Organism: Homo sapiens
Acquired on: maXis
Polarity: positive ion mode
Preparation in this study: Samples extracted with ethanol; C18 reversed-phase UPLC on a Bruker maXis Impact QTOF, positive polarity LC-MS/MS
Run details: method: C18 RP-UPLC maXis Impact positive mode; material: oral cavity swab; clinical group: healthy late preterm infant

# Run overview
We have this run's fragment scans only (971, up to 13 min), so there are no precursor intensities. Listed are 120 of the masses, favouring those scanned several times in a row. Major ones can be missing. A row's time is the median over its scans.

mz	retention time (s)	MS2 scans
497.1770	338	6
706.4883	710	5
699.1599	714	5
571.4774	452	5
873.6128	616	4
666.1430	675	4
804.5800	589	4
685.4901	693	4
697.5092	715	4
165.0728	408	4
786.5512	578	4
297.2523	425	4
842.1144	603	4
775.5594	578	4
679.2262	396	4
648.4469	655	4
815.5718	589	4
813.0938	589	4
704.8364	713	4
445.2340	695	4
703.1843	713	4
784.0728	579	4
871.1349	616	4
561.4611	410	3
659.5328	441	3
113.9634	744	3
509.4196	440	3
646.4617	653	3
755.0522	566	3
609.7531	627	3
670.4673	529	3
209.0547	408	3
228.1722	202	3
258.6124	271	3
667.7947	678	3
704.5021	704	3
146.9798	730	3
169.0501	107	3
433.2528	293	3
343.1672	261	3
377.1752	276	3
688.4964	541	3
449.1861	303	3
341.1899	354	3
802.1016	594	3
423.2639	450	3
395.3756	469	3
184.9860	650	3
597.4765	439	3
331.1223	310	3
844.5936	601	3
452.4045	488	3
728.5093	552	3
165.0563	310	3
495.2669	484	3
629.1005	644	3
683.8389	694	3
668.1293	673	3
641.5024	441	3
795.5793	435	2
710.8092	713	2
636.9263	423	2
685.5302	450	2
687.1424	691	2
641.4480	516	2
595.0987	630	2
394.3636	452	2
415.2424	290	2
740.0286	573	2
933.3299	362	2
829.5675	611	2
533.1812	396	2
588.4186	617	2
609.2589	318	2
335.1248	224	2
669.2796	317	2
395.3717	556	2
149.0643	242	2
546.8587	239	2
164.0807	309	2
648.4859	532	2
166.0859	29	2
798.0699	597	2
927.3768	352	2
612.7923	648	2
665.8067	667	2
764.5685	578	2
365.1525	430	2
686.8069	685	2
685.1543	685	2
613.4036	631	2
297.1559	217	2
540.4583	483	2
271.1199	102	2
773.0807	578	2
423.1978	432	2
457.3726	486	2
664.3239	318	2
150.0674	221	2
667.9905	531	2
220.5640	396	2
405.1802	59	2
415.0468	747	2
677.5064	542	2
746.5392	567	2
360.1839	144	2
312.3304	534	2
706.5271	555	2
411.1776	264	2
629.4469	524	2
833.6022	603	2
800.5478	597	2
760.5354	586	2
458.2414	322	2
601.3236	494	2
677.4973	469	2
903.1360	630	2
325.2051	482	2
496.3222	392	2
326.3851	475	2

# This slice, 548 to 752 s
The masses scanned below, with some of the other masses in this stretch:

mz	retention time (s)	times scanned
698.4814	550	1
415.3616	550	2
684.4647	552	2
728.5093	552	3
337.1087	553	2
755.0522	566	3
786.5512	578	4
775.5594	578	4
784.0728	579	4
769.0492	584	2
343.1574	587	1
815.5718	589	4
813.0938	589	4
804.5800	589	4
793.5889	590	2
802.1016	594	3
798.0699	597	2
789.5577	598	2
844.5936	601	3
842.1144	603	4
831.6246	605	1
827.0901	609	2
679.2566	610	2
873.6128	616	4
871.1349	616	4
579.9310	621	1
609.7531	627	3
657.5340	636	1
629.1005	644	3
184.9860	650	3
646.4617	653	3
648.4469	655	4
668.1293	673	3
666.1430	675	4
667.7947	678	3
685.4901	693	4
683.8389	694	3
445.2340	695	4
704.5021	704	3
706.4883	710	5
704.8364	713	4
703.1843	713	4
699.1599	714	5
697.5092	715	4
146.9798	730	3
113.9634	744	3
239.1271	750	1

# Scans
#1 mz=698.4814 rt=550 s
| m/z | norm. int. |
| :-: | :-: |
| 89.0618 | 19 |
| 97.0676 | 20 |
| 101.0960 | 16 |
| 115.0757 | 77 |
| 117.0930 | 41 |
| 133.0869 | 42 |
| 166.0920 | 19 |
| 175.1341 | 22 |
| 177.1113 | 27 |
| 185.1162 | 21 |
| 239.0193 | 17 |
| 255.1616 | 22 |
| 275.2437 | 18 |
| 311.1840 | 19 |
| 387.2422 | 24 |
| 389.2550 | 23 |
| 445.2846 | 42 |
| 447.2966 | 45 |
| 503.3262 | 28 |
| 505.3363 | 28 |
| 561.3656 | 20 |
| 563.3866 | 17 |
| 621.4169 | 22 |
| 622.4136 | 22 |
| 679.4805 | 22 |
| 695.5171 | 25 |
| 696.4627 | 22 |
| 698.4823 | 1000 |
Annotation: C38H69NO8P+; most likely C38H68NO8P as [M+H]+. No structure assigned. This scan alone may not settle the call.
Peak assignments:
- 698.4823 C38H69NO8P+ precursor
- 563.3866 C33H56O5P+
- 311.1840 C17H27O5+
- 255.1616 C14H23O4+
- 185.1162 C10H17O3+
- 175.1341 C9H19O3+
- 117.0930 C6H13O2+
- 115.0757 C6H11O2+
- 101.0960 C6H13O+

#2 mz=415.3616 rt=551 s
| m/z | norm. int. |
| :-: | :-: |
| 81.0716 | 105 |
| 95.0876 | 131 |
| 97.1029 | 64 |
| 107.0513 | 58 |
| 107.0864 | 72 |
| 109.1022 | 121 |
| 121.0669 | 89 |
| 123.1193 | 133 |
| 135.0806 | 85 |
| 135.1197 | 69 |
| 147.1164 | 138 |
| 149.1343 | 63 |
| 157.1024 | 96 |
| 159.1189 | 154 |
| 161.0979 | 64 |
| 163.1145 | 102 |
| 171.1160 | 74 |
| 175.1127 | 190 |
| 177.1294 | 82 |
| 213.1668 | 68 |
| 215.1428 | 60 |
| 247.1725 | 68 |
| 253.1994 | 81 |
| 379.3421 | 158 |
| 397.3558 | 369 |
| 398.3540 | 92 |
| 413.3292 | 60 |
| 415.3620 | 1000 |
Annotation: C28H47O2+; most likely C28H46O2 as [M+H]+. No structure assigned. This scan alone may not settle the call.
Peak assignments:
- 415.3620 C28H47O2+ precursor
- 247.1725 C16H23O2+
- 215.1428 C15H19O+
- 177.1294 C12H17O+
- 175.1127 C12H15O+
- 171.1160 C13H15+
- 161.0979 C11H13O+
- 159.1189 C12H15+
- 157.1024 C12H13+
- 149.1343 C11H17+
- 147.1164 C11H15+
- 135.0806 C9H11O+
- 121.0669 C8H9O+
- 109.1022 C8H13+
- 107.0864 C8H11+
- 97.1029 C7H13+
- 95.0876 C7H11+
- 81.0716 C6H9+
Structure candidates for C28H46O2 [M+H]+, most likely first:
- CC(C)C(C)CCC(C)C1CCC2C3C(C=O)=C4CC(O)CCC4(C)C3CCC12C: 0.18
- CCC(CCCC1CCC2C3C(=O)C=C4CC(O)CCC4(C)C3CCC12C)C(C)C: 0.09
- 7-Ketocampesterol, CC(C)C(C)CCC(C)C1CCC2C3C(=O)C=C4CC(O)CCC4(C)C3CCC12C: 0.07
- CC(CCCC(C)(C)C)C1CCC2C3C(=O)C=C4CC(O)CCC4(C)C3CCC12C: 0.05
- other: 0.61

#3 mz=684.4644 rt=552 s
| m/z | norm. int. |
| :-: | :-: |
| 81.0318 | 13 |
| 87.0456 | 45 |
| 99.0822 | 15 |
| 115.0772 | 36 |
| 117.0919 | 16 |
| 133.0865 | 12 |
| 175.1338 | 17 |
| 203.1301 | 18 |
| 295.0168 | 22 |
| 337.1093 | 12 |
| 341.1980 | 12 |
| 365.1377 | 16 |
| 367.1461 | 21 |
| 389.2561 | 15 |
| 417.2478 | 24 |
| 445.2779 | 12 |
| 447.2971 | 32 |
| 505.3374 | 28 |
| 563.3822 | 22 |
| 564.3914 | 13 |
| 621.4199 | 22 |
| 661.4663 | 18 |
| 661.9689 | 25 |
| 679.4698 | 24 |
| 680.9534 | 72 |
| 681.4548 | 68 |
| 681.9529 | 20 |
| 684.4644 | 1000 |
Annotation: By mass alone: 115.0772 C6H11O2+, 87.0456 C4H7O2+. No confident formula. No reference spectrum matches.

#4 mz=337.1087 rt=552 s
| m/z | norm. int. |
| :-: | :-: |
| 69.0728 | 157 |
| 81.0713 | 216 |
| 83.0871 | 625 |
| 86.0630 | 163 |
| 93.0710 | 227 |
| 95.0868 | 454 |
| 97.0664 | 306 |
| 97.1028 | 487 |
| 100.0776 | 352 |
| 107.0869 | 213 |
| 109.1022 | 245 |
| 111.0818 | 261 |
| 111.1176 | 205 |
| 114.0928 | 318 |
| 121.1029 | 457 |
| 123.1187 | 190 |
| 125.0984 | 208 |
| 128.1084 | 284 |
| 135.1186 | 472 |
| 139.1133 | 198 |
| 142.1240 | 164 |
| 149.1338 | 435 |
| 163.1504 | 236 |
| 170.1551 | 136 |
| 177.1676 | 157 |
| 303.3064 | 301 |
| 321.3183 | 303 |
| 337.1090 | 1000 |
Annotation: Tentative composition C18H18NaO5+. This scan alone may not settle the call.

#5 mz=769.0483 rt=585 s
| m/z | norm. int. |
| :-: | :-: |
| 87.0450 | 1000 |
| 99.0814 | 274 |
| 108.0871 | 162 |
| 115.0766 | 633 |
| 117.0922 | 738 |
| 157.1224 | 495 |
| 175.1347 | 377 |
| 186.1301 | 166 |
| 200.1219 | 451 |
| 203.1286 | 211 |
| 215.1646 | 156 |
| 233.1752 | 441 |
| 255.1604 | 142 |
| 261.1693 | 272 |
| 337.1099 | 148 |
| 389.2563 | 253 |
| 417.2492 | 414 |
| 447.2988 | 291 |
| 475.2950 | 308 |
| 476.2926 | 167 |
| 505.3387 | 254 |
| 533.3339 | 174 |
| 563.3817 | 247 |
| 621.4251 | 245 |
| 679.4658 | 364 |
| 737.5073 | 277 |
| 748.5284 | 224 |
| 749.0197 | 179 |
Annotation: By mass alone: 87.0450 C4H7O2+. No confident formula. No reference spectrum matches.

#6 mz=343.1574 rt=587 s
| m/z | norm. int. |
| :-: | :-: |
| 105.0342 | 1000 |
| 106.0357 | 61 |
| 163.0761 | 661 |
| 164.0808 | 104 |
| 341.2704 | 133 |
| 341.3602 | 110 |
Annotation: Tentatively Di(propylene glycol) dibenzoate, CC(COCC(C)OC(=O)c1ccccc1)OC(=O)c1ccccc1 (C20H22O5, [M+H]+).
Peak assignments:
- 163.0761 C10H11O2+
- 105.0342 C7H5O+
Structure candidates for C20H22O5 [M+H]+, most likely first:
- Di(propylene glycol) dibenzoate, CC(COCC(C)OC(=O)c1ccccc1)OC(=O)c1ccccc1: 0.60
- 2-(2-benzoyloxypropoxy)propyl benzoate, CC(COC(=O)c1ccccc1)OCC(C)OC(=O)c1ccccc1: 0.11
- 3-(3-benzoyloxypropoxy)propyl benzoate, O=C(OCCCOCCCOC(=O)c1ccccc1)c1ccccc1: 0.10
- 2-(1-benzoyloxypropan-2-yloxy)propyl benzoate, CC(COC(=O)c1ccccc1)OC(C)COC(=O)c1ccccc1: 0.09
- other: 0.10

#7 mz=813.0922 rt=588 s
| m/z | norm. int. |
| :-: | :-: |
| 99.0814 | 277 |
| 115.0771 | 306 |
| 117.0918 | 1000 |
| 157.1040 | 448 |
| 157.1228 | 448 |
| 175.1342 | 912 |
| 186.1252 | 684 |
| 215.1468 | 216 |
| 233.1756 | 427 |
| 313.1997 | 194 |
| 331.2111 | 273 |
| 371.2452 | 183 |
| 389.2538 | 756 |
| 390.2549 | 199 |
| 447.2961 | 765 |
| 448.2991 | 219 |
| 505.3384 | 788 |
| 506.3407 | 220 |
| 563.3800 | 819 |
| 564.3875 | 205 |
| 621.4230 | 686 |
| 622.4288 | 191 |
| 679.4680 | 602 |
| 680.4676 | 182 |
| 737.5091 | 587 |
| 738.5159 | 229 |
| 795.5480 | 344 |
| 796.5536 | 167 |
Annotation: By mass alone: 115.0771 C6H11O2+. No confident formula. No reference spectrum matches.

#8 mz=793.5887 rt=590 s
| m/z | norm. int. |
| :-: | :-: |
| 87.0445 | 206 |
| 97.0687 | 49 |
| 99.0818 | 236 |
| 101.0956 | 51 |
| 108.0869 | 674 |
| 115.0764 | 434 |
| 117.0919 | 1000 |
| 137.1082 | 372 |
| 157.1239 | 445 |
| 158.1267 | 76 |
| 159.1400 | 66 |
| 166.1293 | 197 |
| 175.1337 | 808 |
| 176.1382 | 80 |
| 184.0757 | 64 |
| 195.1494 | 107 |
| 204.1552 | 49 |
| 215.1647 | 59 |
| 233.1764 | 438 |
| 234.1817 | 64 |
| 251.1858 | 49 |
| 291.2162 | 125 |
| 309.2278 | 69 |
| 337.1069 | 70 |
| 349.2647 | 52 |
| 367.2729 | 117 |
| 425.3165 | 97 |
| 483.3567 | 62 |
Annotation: By mass alone: 159.1400 C9H19O2+, 137.1082 C8H13N2+, 87.0445 C4H7O2+. No confident formula. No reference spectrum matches.

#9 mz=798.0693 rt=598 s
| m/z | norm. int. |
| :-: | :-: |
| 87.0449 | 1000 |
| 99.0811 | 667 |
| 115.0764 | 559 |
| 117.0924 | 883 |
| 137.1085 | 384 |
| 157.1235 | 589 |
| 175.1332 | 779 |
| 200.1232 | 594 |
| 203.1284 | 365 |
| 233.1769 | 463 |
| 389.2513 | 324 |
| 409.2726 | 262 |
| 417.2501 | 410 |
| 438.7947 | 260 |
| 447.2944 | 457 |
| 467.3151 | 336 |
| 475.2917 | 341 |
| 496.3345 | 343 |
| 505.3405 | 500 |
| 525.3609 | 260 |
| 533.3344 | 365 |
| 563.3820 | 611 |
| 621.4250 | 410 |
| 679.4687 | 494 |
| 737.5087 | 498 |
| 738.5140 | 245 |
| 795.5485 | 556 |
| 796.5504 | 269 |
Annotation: By mass alone: 137.1085 C8H13N2+, 87.0449 C4H7O2+. No confident formula. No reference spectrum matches.

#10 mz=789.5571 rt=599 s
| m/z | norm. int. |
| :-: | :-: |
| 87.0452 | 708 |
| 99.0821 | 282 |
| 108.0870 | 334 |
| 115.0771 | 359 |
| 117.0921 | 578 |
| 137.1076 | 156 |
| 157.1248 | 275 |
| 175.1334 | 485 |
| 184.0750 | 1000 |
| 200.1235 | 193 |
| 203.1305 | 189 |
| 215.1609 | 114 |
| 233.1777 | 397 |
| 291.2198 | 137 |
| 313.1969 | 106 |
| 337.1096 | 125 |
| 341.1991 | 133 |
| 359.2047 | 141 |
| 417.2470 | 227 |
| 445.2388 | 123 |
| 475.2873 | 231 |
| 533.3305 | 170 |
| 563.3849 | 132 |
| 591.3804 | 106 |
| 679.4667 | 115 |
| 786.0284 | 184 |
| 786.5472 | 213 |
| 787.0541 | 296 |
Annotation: By mass alone: 115.0771 C6H11O2+, 87.0452 C4H7O2+. No confident formula. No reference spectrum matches.

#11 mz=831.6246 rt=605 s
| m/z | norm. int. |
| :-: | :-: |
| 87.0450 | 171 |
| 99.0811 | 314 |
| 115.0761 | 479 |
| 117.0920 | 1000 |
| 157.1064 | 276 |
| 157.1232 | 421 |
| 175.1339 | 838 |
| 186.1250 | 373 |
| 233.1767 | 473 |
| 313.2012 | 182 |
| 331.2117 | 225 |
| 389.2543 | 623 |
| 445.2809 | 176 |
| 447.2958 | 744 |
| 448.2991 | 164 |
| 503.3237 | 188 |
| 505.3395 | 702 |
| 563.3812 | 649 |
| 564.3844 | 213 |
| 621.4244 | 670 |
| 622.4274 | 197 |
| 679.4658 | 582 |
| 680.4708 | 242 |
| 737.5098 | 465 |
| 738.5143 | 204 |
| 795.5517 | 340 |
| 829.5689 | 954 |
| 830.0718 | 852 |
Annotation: By mass alone: 87.0450 C4H7O2+. No confident formula. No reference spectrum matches.

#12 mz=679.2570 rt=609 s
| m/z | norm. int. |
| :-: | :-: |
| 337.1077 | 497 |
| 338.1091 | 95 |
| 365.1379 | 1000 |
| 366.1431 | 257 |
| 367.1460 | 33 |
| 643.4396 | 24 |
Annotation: Formula candidates: C33H43O15+ 0.34. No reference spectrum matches.

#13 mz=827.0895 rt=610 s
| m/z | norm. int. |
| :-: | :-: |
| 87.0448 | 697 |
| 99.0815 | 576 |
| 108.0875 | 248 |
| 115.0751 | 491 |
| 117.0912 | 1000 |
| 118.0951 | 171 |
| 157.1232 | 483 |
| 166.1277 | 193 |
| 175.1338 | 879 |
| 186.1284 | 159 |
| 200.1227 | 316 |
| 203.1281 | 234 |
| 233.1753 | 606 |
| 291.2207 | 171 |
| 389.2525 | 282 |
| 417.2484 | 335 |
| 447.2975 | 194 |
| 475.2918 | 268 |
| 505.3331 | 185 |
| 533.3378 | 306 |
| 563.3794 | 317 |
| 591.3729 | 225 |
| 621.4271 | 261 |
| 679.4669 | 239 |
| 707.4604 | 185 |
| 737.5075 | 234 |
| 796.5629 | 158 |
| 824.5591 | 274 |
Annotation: By mass alone: 87.0448 C4H7O2+. No confident formula. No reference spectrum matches.

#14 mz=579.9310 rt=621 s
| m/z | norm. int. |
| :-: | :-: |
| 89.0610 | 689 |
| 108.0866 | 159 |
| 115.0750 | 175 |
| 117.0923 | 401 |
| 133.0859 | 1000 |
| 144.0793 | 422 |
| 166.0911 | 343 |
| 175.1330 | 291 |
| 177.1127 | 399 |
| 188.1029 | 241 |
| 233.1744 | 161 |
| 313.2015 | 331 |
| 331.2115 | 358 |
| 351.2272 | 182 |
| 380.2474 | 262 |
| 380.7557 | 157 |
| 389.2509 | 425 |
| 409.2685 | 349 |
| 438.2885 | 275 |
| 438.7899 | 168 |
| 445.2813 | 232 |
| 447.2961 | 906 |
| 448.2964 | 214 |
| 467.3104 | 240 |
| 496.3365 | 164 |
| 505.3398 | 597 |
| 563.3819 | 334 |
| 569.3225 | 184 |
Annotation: By mass alone: 89.0610 C4H9O2+. No confident formula. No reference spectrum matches.

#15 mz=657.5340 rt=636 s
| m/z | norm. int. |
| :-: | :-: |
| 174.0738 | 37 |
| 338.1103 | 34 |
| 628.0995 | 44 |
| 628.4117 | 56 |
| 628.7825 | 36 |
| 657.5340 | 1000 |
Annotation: Tentative composition C36H74NaO8+. This ion alone may not settle the call.

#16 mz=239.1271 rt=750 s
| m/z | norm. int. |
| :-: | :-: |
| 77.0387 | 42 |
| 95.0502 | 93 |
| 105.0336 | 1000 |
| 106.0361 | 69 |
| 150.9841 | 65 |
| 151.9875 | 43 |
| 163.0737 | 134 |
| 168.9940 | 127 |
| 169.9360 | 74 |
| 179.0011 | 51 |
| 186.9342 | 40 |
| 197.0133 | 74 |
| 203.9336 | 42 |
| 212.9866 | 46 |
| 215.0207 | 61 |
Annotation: Formula candidates: C13H19O4+ 0.27. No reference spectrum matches.

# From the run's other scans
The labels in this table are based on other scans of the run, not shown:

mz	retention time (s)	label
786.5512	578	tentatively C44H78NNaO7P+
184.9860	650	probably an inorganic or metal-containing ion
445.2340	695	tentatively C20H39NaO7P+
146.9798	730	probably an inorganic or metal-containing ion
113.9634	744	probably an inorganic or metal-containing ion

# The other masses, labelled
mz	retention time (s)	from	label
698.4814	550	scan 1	probably C38H68NO8P [M+H]+
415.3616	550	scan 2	probably C28H46O2 [M+H]+
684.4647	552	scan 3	unknown
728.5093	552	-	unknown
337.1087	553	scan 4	tentatively C18H18NaO5+
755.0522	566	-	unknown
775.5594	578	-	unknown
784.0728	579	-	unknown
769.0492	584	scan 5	unknown
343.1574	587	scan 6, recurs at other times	tentatively Di(propylene glycol) dibenzoate, C20H22O5 [M+H]+, usually a lab contaminant (perhaps background, or a peak's tail)
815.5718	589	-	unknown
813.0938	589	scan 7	unknown
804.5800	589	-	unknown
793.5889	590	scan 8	unknown
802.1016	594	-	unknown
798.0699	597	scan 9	unknown
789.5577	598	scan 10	unknown
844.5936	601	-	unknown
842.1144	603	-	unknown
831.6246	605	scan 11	unknown
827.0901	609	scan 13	unknown
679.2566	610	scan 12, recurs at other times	unknown (perhaps background, or a peak's tail)
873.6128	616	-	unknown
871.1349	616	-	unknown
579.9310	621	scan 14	unknown
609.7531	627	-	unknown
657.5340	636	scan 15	tentatively C36H74NaO8+
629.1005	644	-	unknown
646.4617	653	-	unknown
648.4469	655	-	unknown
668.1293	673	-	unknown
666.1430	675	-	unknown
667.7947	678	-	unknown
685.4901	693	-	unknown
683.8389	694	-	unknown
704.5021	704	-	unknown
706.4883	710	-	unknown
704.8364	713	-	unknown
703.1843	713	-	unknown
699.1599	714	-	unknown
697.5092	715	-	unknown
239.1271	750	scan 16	unknown